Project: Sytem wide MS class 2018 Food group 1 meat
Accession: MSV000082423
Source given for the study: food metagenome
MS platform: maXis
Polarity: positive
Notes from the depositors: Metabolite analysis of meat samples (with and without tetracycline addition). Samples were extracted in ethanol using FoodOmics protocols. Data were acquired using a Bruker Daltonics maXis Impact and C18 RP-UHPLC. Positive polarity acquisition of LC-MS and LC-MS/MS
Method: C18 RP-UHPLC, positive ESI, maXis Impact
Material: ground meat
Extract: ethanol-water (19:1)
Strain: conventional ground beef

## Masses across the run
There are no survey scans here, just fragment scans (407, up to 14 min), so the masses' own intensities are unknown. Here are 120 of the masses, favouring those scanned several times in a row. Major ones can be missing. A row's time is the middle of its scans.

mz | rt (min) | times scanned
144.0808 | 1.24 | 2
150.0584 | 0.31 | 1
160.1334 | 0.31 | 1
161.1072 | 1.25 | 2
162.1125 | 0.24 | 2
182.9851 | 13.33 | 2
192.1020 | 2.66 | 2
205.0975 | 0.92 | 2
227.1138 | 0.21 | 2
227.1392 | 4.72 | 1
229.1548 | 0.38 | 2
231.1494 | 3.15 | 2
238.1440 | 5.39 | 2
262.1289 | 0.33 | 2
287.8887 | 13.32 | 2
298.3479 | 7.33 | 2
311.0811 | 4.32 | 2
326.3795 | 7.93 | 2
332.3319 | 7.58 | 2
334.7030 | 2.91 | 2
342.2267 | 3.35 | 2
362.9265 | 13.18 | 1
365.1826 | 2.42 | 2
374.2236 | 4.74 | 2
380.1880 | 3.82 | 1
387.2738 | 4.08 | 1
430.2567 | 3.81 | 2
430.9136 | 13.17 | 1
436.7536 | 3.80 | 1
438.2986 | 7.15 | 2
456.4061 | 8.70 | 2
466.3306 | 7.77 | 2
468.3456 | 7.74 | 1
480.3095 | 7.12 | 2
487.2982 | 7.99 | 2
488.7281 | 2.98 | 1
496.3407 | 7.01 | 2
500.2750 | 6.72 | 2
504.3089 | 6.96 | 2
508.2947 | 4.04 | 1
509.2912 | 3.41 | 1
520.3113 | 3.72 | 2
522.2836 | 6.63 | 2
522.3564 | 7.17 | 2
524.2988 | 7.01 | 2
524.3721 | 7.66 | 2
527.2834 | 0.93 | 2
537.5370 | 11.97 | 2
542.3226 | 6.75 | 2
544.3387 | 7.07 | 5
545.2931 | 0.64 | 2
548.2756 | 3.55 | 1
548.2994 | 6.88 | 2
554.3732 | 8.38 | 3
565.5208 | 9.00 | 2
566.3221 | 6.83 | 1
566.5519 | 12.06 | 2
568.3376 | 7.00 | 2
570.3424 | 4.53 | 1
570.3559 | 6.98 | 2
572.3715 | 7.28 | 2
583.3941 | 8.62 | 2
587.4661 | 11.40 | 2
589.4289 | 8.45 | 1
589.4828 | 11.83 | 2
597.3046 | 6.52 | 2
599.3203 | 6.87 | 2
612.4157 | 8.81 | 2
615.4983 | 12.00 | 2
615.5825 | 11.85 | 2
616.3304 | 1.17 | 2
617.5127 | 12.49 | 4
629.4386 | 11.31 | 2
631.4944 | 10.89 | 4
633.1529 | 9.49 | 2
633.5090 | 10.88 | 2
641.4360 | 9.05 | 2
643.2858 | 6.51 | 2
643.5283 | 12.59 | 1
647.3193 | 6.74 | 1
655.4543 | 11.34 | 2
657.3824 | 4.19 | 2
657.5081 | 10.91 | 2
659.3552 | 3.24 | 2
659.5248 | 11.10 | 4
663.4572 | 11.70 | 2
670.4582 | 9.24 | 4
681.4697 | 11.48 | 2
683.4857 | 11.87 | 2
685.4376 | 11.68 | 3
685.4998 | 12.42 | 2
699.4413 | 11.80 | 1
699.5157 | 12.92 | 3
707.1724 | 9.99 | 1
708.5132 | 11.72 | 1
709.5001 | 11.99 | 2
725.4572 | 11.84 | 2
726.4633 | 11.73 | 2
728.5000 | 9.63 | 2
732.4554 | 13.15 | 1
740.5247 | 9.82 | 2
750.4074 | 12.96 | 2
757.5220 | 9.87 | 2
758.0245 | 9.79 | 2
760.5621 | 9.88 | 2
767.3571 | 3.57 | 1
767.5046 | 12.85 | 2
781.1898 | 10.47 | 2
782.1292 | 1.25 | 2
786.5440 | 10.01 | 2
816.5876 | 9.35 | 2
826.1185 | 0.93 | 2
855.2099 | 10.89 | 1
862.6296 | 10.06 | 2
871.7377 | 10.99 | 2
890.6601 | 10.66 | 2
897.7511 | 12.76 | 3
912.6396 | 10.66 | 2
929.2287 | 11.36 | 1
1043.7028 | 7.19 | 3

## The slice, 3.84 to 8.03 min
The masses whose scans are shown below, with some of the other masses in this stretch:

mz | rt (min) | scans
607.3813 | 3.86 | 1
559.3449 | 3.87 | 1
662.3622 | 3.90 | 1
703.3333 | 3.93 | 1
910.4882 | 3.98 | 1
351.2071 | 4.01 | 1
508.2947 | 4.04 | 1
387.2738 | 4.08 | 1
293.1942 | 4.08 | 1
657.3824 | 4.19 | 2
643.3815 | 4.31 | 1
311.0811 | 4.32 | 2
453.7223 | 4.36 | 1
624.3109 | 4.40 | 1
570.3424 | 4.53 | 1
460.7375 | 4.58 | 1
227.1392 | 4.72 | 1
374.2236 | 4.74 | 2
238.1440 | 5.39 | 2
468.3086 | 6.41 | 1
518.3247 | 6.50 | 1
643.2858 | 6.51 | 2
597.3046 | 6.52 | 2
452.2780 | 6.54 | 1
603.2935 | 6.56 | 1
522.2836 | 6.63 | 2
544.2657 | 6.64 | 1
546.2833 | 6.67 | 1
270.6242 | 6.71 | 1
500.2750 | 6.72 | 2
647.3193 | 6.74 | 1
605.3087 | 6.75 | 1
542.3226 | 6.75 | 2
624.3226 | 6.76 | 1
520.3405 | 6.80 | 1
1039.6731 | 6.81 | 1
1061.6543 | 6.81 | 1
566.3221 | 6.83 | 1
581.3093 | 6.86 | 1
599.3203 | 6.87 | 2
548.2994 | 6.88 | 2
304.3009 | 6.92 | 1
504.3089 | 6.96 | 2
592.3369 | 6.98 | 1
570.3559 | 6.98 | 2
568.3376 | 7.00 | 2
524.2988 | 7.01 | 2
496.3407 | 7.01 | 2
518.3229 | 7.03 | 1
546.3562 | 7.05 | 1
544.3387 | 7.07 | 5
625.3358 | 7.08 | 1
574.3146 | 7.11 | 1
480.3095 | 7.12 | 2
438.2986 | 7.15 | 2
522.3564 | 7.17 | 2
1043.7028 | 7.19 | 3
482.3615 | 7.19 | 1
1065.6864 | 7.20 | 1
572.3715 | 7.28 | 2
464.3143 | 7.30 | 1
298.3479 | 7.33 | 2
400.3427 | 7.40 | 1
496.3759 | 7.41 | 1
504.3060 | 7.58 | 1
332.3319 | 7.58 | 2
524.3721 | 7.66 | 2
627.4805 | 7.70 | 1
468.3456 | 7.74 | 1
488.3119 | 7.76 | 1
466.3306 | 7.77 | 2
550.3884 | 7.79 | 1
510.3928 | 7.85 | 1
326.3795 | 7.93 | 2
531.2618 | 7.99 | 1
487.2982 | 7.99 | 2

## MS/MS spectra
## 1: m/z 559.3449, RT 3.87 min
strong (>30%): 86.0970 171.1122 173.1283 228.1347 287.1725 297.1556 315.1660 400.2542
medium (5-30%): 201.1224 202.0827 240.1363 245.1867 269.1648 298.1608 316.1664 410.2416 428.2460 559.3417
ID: C25H47N6O8+; most likely C25H46N6O8 as [M+H]+. No structure assigned.
Annotated peaks: 559.3417: C25H47N6O8+ precursor | 400.2542: C18H34N5O5+ | 315.1660: C13H23N4O5+ | 287.1725: C12H23N4O4+ | 269.1648: C17H21N2O+ | 245.1867: C12H25N2O3+ | 228.1347: C10H18N3O3+ | 202.0827: C7H12N3O4+ | 173.1283: C8H17N2O2+ | 171.1122: C8H15N2O2+ | 86.0970: C5H12N+

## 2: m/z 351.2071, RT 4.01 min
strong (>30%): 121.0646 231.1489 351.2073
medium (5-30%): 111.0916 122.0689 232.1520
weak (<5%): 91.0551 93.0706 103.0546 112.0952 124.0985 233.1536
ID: Ion formula C22H27N2O2+; adduct and structure open.
Annotated peaks: 351.2073: C22H27N2O2+ precursor | 231.1489: C14H19N2O+ | 121.0646: C8H9O+ | 111.0916: C6H11N2+ | 103.0546: C8H7+ | 93.0706: C7H9+

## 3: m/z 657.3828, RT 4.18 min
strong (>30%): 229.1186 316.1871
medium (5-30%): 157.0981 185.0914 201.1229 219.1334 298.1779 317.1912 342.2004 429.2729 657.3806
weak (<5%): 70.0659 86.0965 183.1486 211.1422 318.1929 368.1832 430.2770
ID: C30H53N6O10+; most likely C30H52N6O10 as [M+H]+. No structure assigned.
Annotated peaks: 657.3806: C30H53N6O10+ precursor | 316.1871: C14H26N3O5+ | 229.1186: C10H17N2O4+ | 219.1334: C9H19N2O4+ | 201.1229: C9H17N2O3+ | 185.0914: C8H13N2O3+ | 157.0981: C7H13N2O2+

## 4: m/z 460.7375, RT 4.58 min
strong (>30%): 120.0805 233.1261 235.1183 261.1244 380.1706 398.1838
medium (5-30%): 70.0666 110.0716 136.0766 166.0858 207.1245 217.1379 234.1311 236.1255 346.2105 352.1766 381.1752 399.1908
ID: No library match. Formula: undetermined. Fragments with one fitting formula: 136.0766 C8H10NO+, 120.0805 C8H10N+. Often a marker: 120.0805 (phenylalanine immonium); isomers are possible.

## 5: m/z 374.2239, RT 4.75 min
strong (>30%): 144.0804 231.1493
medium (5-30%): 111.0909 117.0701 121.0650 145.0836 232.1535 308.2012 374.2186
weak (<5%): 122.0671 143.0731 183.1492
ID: Ion formula C24H28N3O+; adduct and structure open. Likely class: Indoles and derivatives.
Annotated peaks: 308.2012: C21H26NO+ loss of C3H2N2 | 231.1493: C14H19N2O+ | 183.1492: C10H19N2O+ | 144.0804: C10H10N+ | 121.0650: C8H9O+ | 117.0701: C9H9+ | 111.0909: C6H11N2+

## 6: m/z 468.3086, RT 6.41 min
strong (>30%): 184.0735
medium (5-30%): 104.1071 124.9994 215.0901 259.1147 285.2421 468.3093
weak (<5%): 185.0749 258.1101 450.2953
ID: [M+H]+ of LPC 14:0, C22H46NO7P (rule-based lipid annotation).
Annotated peaks: 468.3093: C22H47NO7P+ precursor | 285.2421: C17H33O3+ | 184.0735: C5H15NO4P+ | 124.9994: C2H6O4P+ | 104.1071: C5H14NO+

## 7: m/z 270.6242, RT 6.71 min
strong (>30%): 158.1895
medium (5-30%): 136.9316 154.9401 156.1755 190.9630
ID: Reads as inorganic or metal-containing ion.

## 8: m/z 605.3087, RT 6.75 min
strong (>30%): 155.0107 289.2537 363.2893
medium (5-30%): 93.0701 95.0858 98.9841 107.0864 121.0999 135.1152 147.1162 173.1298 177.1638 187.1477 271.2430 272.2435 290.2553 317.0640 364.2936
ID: Tentatively the lipid LPI 20:3 (C29H51O12P, [M+H-H2O]+).
Annotated peaks: 363.2893: C23H39O3+ | 317.0640: C9H18O10P+ | 289.2537: C20H33O+ | 271.2430: C20H31+ | 187.1477: C14H19+ | 177.1638: C13H21+ | 155.0107: C3H8O5P+ | 147.1162: C11H15+ | 107.0864: C8H11+ | 98.9841: H4O4P+ | 95.0858: C7H11+ | 93.0701: C7H9+

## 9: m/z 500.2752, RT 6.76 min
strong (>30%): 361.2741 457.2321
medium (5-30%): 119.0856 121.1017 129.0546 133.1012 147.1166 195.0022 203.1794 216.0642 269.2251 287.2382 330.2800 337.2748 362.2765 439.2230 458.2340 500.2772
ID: C23H44NNaO7P+; most likely C23H44NO7P as [M+Na]+. No structure assigned. Likely class: Glycerophospholipids. A better scan would help confirm this.
Annotated peaks: 500.2772: C23H44NNaO7P+ precursor | 457.2321: C21H39NaO7P+ loss of C2H5N | 439.2230: C21H37NaO6P+ loss of C2H7NO | 337.2748: C21H37O3+ | 330.2800: C22H36NO+ | 287.2382: C20H31O+ | 203.1794: C15H23+ | 195.0022: C3H9NaO6P+ | 147.1166: C11H15+ | 133.1012: C10H13+ | 129.0546: C6H9O3+ | 121.1017: C9H13+ | 119.0856: C9H11+

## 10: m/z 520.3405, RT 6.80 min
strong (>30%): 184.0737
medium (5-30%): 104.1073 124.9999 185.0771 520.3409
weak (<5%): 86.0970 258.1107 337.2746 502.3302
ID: Lipid: LPC 18:2 (C26H50NO7P, [M+H]+).
Annotated peaks: 520.3409: C26H51NO7P+ precursor | 502.3302: C26H49NO6P+ loss of H2O | 184.0737: C5H15NO4P+ | 124.9999: C2H6O4P+ | 104.1073: C5H14NO+

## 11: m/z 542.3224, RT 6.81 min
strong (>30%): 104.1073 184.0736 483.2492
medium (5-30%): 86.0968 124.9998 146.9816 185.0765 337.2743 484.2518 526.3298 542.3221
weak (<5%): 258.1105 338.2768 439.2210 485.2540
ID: Appears at about the same time as scan 10, and the two masses fit one molecule, C26H50NO7P, as [M+H]+ there and [M+Na]+ here. The ion is then C26H50NNaO7P+.
Annotated peaks: 542.3221: C26H50NNaO7P+ precursor | 483.2492: C23H41NaO7P+ loss of C3H9N | 337.2743: C21H37O3+ | 146.9816: C2H5NaO4P+ | 104.1073: C5H14NO+ | 86.0968: C5H12N+

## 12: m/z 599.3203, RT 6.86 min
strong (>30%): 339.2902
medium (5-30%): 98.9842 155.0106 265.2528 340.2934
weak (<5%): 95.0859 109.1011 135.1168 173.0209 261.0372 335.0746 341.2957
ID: C27H52O12P+; most likely C27H51O12P as [M+H]+. No structure assigned. Likely class: Glycerophospholipids.
Annotated peaks: 339.2902: C21H39O3+ | 335.0746: C9H20O11P+ | 265.2528: C18H33O+ | 173.0209: C3H10O6P+ | 155.0106: C3H8O5P+ | 98.9842: H4O4P+

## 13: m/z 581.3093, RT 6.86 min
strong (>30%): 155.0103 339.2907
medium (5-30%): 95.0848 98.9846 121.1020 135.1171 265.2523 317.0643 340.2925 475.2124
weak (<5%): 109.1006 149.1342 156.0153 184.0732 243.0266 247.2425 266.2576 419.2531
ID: Appears at about the same time as scan 12, and the two masses fit one molecule, C27H51O12P, as [M+H]+ there and [M+H-H2O]+ here. Tentatively the lipid LPI 18:1 (C27H51O12P, [M+H-H2O]+).
Annotated peaks: 339.2907: C21H39O3+ | 317.0643: C9H18O10P+ | 265.2523: C18H33O+ | 247.2425: C18H31+ | 155.0103: C3H8O5P+ | 135.1171: C10H15+ | 121.1020: C9H13+ | 98.9846: H4O4P+ | 95.0848: C7H11+

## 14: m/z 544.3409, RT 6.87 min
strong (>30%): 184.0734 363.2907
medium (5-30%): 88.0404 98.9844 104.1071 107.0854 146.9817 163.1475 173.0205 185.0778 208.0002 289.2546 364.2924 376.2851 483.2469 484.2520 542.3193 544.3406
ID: Tentatively the lipid LPC 20:4 (C28H50NO7P, [M+H]+).
Annotated peaks: 544.3406: C28H51NO7P+ precursor | 376.2851: C23H38NO3+ | 363.2907: C23H39O3+ | 208.0002: C5H7NO6P+ | 184.0734: C5H15NO4P+ | 173.0205: C3H10O6P+ | 163.1475: C12H19+ | 107.0854: C8H11+ | 104.1071: C5H14NO+ | 98.9844: H4O4P+

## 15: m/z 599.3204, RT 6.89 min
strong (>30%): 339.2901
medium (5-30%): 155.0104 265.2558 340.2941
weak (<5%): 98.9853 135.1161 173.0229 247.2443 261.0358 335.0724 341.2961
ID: Comes out with scan 13, and the two masses fit one molecule, C27H51O12P, as [M+H-H2O]+ there and [M+H]+ here. Tentatively the lipid LPI 18:1 (C27H51O12P, [M+H]+). Another ion of the same compound would help confirm this.
Annotated peaks: 339.2901: C21H39O3+ | 155.0104: C3H8O5P+

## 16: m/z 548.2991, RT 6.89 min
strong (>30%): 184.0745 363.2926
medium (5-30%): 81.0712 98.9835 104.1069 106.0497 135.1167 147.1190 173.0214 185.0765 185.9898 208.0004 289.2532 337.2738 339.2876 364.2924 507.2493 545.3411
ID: Ion formula C26H47NO9P+; adduct and structure open. A better scan would help confirm this.

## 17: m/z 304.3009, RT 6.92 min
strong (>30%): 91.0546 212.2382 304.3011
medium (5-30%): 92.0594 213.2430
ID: Benzododecinium, CCCCCCCCCCCC[N+](C)(C)Cc1ccccc1 or a close isomer (C21H38N, [M]+). Likely class: Benzene and substituted derivatives.
Annotated peaks: 304.3011: C21H38N+ precursor | 212.2382: C14H30N+ loss of C7H8 | 91.0546: C7H7+

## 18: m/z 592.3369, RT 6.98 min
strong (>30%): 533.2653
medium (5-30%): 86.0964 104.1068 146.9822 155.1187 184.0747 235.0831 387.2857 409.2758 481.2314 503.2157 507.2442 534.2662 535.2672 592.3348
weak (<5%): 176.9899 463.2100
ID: Tentatively the lipid LPC 22:5 (C30H52NO7P, [M+Na]+).
Annotated peaks: 592.3348: C30H52NNaO7P+ precursor | 533.2653: C27H43NaO7P+ loss of C3H9N | 481.2314: C23H39NaO7P+ | 409.2758: C27H37O3+ | 387.2857: C23H40NaO3+ | 235.0831: C12H13NO4+• | 146.9822: C2H5NaO4P+ | 104.1068: C5H14NO+ | 86.0964: C5H12N+

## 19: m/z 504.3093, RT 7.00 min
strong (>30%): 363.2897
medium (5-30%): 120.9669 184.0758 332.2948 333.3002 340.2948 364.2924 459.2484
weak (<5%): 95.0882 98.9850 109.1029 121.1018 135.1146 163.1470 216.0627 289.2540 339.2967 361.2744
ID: Ion formula C25H47NO7P+; adduct and structure open. Likely class: Glycerophospholipids.
Annotated peaks: 363.2897: C23H39O3+ | 361.2744: C23H37O3+ | 333.3002: C19H41O4+ | 332.2948: C22H38NO+ | 216.0627: C5H15NO6P+ | 184.0758: C12H10NO+ | 121.1018: C9H13+ | 98.9850: H4O4P+

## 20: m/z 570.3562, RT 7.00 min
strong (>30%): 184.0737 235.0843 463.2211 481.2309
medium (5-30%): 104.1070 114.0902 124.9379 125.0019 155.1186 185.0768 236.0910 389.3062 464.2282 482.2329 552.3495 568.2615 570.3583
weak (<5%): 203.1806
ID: Comes out with scan 18, and together they fit one molecule, C30H52NO7P, as [M+Na]+ there and [M+H]+ here. The ion is then C30H53NO7P+.
Annotated peaks: 570.3583: C30H53NO7P+ precursor | 389.3062: C25H41O3+ | 236.0910: C12H14NO4+ | 235.0843: C12H13NO4+• | 203.1806: C15H23+ | 184.0737: C5H15NO4P+ | 104.1070: C5H14NO+

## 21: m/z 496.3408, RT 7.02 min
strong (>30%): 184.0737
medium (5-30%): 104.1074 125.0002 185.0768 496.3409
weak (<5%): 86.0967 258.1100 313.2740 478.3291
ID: Level 3: LPC 16:0 | C24H50NO7P | [M+H]+. The spectrum gives chain length, not branching or attachment site.
Annotated peaks: 496.3409: C24H51NO7P+ precursor | 313.2740: C19H37O3+ | 184.0737: C5H15NO4P+ | 125.0002: C2H6O4P+ | 104.1074: C5H14NO+ | 86.0967: C5H12N+

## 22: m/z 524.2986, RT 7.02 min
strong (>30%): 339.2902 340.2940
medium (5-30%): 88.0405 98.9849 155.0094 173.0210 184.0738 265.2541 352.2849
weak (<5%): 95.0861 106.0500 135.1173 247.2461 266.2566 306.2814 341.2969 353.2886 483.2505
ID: Tentatively the lipid LPS 18:1 (C24H46NO9P, [M+H]+).
Annotated peaks: 352.2849: C21H38NO3+ | 339.2902: C21H39O3+ | 265.2541: C18H33O+ | 184.0738: C5H15NO4P+ | 173.0210: C3H10O6P+ | 98.9849: H4O4P+

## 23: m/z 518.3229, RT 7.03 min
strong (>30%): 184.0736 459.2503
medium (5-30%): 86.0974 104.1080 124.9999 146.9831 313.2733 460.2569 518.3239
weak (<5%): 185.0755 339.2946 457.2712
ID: Elutes with scan 21, and together they fit one molecule, C24H50NO7P, as [M+H]+ there and [M+Na]+ here. The ion is then C24H50NNaO7P+.
Annotated peaks: 518.3239: C24H50NNaO7P+ precursor | 459.2503: C21H41NaO7P+ loss of C3H9N | 457.2712: C22H43NaO6P+ loss of C2H7NO | 313.2733: C19H37O3+ | 104.1080: C5H14NO+ | 86.0974: C5H12N+

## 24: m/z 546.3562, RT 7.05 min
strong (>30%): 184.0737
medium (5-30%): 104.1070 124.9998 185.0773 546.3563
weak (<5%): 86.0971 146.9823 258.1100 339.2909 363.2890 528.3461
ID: Probably LPC 20:3, C28H52NO7P, as [M+H]+.
Annotated peaks: 546.3563: C28H53NO7P+ precursor | 528.3461: C28H51NO6P+ loss of H2O | 184.0737: C5H15NO4P+ | 124.9998: C2H6O4P+ | 104.1070: C5H14NO+ | 86.0971: C5H12N+

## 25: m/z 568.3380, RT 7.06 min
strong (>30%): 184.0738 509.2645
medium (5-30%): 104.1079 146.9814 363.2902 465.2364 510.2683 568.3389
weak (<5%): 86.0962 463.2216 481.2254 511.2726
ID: Comes out with scan 24, and the two masses fit one molecule, C28H52NO7P, as [M+H]+ there and [M+Na]+ here. So this ion is probably C28H52NNaO7P+.
Annotated peaks: 568.3389: C28H52NNaO7P+ precursor | 509.2645: C25H43NaO7P+ loss of C3H9N | 465.2364: C23H39NaO6P+ | 363.2902: C23H39O3+ | 146.9814: C2H5NaO4P+ | 104.1079: C5H14NO+ | 86.0962: C5H12N+

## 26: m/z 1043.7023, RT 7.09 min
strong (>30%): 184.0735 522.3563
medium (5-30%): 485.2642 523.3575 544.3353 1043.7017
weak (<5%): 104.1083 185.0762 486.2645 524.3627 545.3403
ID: Ion formula C52H105N2O14P2+; adduct and structure open.

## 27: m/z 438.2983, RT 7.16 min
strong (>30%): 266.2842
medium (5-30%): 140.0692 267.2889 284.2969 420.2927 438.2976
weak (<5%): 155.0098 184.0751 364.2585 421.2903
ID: Probably LPE O-16:1, C21H44NO6P, as [M+H]+. A better scan would help confirm this.
Annotated peaks: 438.2976: C21H45NO6P+ precursor | 266.2842: C18H36N+ | 155.0098: C3H8O5P+

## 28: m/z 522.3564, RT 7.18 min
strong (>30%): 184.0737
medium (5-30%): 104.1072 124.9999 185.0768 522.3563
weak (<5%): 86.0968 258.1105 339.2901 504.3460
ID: Fragments are those of a lysophosphatidylcholine. Mass fits LPC 18:1, C26H52NO7P, as [M+H]+.
Annotated peaks: 522.3563: C26H53NO7P+ precursor | 504.3460: C26H51NO6P+ loss of H2O | 339.2901: C21H39O3+ | 184.0737: C5H15NO4P+ | 124.9999: C2H6O4P+ | 104.1072: C5H14NO+ | 86.0968: C5H12N+

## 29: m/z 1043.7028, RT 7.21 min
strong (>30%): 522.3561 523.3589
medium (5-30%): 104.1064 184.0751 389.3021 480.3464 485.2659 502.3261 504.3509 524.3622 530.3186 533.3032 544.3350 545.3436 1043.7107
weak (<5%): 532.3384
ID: Comes out with scan 28, and together they fit one molecule, C26H52NO7P, as [M+H]+ there and [2M+H]+ here. That would make the ion C52H105N2O14P2+.

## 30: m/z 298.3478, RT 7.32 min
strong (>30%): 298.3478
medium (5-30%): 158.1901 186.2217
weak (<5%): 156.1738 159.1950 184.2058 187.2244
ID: Ion formula C20H44N+; adduct and structure open. Likely class: Organonitrogen compounds.
Annotated peaks: 298.3478: C20H44N+ precursor | 186.2217: C12H28N+ | 184.2058: C12H26N+ | 158.1901: C10H24N+

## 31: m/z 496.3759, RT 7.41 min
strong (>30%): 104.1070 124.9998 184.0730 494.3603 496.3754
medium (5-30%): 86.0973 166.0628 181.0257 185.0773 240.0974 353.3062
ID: Probably LPC O-17:0, C25H54NO6P, as [M+H]+.
Annotated peaks: 496.3754: C25H55NO6P+ precursor | 353.3062: C22H41O3+ | 184.0730: C5H15NO4P+ | 181.0257: C5H10O5P+ | 166.0628: C5H13NO3P+ | 124.9998: C2H6O4P+ | 104.1070: C5H14NO+ | 86.0973: C5H12N+

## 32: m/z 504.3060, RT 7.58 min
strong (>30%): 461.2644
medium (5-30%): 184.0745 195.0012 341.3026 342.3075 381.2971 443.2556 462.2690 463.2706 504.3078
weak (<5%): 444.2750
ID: Probably LPE 18:0, C23H48NO7P, as [M+Na]+. A better scan would help confirm this.
Annotated peaks: 504.3078: C23H48NNaO7P+ precursor | 461.2644: C21H43NaO7P+ loss of C2H5N | 443.2556: C21H41NaO6P+ loss of C2H7NO | 381.2971: C21H42NaO4+ | 184.0745: C5H15NO4P+

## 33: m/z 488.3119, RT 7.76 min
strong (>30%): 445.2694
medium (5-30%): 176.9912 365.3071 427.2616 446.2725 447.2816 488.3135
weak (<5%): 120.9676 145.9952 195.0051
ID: Lipid LPE O-18:1 (C23H48NO6P, [M+Na]+); chains and positions are not fixed. Another ion of the same compound would help confirm this.
Annotated peaks: 488.3135: C23H48NNaO6P+ precursor | 445.2694: C21H43NaO6P+ loss of C2H5N

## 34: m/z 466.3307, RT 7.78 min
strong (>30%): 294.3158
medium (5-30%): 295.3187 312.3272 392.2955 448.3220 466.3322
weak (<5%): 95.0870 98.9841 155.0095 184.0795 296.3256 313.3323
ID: Appears at about the same time as scan 33, and the two masses fit one molecule, C23H48NO6P, as [M+Na]+ there and [M+H]+ here. Tentatively the lipid LPE O-18:1 (C23H48NO6P, [M+H]+). Another ion of the same compound would help confirm this.
Annotated peaks: 466.3322: C23H49NO6P+ precursor | 312.3272: C20H42NO+ | 294.3158: C20H40N+

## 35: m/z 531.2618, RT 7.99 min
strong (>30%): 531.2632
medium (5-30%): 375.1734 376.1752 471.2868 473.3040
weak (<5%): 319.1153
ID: Ion formula probably C31H41NaO4P+. Another ion of the same compound would help confirm this.

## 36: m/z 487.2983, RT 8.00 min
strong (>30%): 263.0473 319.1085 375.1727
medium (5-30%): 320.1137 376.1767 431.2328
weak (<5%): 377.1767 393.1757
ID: [M+H]+ of C29H43O4P; best candidate, uncertain: CC(C)(C)c1cc2c(c(C(C)(C)C)c1)OP(=O)(O)Oc1c(cc(C(C)(C)C)cc1C(C)(C)C)C2. Likely class: Organic phosphoric acids and derivatives.
Ranked candidates for C29H43O4P [M+H]+: CC(C)(C)c1cc2c(c(C(C)(C)C)c1)OP(=O)(O)Oc1c(cc(C(C)(C)C)cc1C(C)(C)C)C2, p=0.54 | CC(C)(C)c1ccc2c(C(C)(C)C)c1Cc1c(C(C)(C)C)ccc(c1C(C)(C)C)OP(=O)(O)O2, p=0.04 | COP1(=O)Oc2c(cc(C(C)(C)C)cc2C(C)(C)C)-c2cc(C(C)(C)C)cc(C(C)(C)C)c2O1, p=0.04 | CC(C)(C)c1cc2c(c(C(C)(C)C)c1)Cc1c(cc(C(C)(C)C)cc1C(C)(C)C)OP(=O)(O)O2, p=0.04 | other, p=0.34
Annotated peaks: 375.1727: C21H28O4P+ | 319.1085: C17H20O4P+ | 263.0473: C13H12O4P+

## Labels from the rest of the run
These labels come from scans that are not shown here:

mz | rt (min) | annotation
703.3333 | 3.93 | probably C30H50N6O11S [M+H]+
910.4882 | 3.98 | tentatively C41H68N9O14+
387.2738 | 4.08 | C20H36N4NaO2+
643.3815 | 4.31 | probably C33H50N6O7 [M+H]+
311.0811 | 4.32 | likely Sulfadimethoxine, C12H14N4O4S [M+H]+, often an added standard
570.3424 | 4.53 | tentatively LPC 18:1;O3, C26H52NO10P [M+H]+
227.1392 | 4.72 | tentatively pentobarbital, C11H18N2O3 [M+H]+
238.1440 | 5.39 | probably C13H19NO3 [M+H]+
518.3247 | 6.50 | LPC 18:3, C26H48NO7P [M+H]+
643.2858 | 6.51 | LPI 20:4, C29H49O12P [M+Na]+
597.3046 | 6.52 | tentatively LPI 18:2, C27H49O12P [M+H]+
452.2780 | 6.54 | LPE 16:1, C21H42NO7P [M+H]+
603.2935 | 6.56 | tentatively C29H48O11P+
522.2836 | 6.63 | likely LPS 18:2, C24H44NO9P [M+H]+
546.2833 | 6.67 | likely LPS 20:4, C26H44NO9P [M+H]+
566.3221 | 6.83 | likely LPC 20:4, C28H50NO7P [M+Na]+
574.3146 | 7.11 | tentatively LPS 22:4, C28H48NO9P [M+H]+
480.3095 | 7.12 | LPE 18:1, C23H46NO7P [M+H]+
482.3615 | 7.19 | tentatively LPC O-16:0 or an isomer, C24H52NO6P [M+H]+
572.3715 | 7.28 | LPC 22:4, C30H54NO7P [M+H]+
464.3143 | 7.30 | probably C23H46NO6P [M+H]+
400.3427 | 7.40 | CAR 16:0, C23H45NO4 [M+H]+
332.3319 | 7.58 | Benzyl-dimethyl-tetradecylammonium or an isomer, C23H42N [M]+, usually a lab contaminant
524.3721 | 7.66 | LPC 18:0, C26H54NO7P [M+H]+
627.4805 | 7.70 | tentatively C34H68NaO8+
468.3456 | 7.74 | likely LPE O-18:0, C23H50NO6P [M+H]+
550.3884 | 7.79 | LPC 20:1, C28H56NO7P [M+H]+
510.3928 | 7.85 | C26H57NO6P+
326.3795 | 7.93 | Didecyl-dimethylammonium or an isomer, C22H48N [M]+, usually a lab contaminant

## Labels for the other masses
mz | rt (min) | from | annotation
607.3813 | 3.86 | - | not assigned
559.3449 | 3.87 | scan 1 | probably C25H46N6O8 [M+H]+
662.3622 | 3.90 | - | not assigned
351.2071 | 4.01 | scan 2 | C22H27N2O2+
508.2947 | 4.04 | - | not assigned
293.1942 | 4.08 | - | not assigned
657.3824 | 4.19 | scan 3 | probably C30H52N6O10 [M+H]+
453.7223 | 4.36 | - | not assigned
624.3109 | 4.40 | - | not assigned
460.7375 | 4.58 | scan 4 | not assigned
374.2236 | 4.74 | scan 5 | C24H28N3O+
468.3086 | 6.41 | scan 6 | LPC 14:0, C22H46NO7P [M+H]+
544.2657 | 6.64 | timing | probably [M+Na]+ of the molecule that gives 522.2836 (likely LPS 18:2)
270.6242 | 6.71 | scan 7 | probably an inorganic or metal-containing ion
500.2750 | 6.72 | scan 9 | probably C23H44NO7P [M+Na]+
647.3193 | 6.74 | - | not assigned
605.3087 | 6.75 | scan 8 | tentatively LPI 20:3, C29H51O12P [M+H-H2O]+
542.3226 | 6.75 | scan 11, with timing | probably [M+Na]+ of the molecule that gives 520.3405 (LPC 18:2)
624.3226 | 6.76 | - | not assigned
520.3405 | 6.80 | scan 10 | LPC 18:2, C26H50NO7P [M+H]+
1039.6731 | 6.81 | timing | probably [2M+H]+ of the molecule that gives 520.3405 (LPC 18:2)
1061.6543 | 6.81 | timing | probably [2M+Na]+ of the molecule that gives 520.3405 (LPC 18:2)
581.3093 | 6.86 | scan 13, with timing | probably [M+H-H2O]+ of the molecule that gives 599.3203 (tentatively LPI 18:1)
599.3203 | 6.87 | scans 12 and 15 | tentatively LPI 18:1, C27H51O12P [M+H]+
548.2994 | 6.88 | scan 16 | probably C26H47NO9P+
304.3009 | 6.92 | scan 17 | Benzododecinium or an isomer, C21H38N [M]+, usually a lab contaminant
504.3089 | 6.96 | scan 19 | C25H47NO7P+
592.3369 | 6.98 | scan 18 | tentatively LPC 22:5, C30H52NO7P [M+Na]+
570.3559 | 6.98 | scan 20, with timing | probably [M+H]+ of the molecule that gives 592.3369 (tentatively LPC 22:5)
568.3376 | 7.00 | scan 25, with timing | probably [M+Na]+ of the molecule that gives 546.3562 (likely LPC 20:3)
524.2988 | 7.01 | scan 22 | tentatively LPS 18:1, C24H46NO9P [M+H]+
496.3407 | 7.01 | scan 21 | LPC 16:0, C24H50NO7P [M+H]+
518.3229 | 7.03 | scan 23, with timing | probably [M+Na]+ of the molecule that gives 496.3407 (LPC 16:0)
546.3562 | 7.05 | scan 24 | likely LPC 20:3, C28H52NO7P [M+H]+
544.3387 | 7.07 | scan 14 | tentatively LPC 20:4, C28H50NO7P [M+H]+
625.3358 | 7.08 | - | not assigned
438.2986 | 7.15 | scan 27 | likely LPE O-16:1, C21H44NO6P [M+H]+
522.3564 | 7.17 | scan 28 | LPC 18:1, C26H52NO7P [M+H]+
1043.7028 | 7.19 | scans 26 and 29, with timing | probably [2M+H]+ of the molecule that gives 522.3564 (LPC 18:1)
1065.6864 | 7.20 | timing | probably [2M+Na]+ of the molecule that gives 522.3564 (LPC 18:1)
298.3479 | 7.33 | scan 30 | C20H44N+
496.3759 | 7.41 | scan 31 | likely LPC O-17:0, C25H54NO6P [M+H]+
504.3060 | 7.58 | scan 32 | likely LPE 18:0, C23H48NO7P [M+Na]+
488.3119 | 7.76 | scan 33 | likely LPE O-18:1, C23H48NO6P [M+Na]+
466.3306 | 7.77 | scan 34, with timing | probably [M+H]+ of the molecule that gives 488.3119 (likely LPE O-18:1)
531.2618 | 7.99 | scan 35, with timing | tentatively C31H41NaO4P+, though it may just be [M+2Na-H]+ of the molecule that gives 487.2982 (C29H43O4P), usually a lab contaminant
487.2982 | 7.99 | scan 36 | tentatively CC(C)(C)c1cc2c(c(C(C)(C)C)c1)OP(=O)(O)Oc1c(cc(C(C)(C)C)cc1C(C)(C)C)C2, C29H43O4P [M+H]+, usually a lab contaminant

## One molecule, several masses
- At 6.63 min, 2 masses probably come from one molecule, likely LPS 18:2 (C24H44NO9P): 522.2836 [M+H]+ and 544.2657 [M+Na]+.
- At 6.80 min, 4 masses probably come from one molecule, LPC 18:2 (C26H50NO7P): 520.3405 [M+H]+, 542.3226 [M+Na]+, 1039.6731 [2M+H]+ and 1061.6543 [2M+Na]+.
- At 6.87 min, 2 masses probably come from one molecule, tentatively LPI 18:1 (C27H51O12P): 599.3203 [M+H]+ and 581.3093 [M+H-H2O]+.
- At 6.98 min, 2 masses probably come from one molecule, tentatively LPC 22:5 (C30H52NO7P): 592.3369 [M+Na]+ and 570.3559 [M+H]+.
- At 7.01 min, 2 masses probably come from one molecule, LPC 16:0 (C24H50NO7P): 496.3407 [M+H]+ and 518.3229 [M+Na]+.
- At 7.05 min, 2 masses probably come from one molecule, likely LPC 20:3 (C28H52NO7P): 546.3562 [M+H]+ and 568.3376 [M+Na]+.
- At 7.17 min, 3 masses probably come from one molecule, LPC 18:1 (C26H52NO7P): 522.3564 [M+H]+, 1043.7028 [2M+H]+ and 1065.6864 [2M+Na]+.
- At 7.76 min, 2 masses probably come from one molecule, likely LPE O-18:1 (C23H48NO6P): 488.3119 [M+Na]+ and 466.3306 [M+H]+.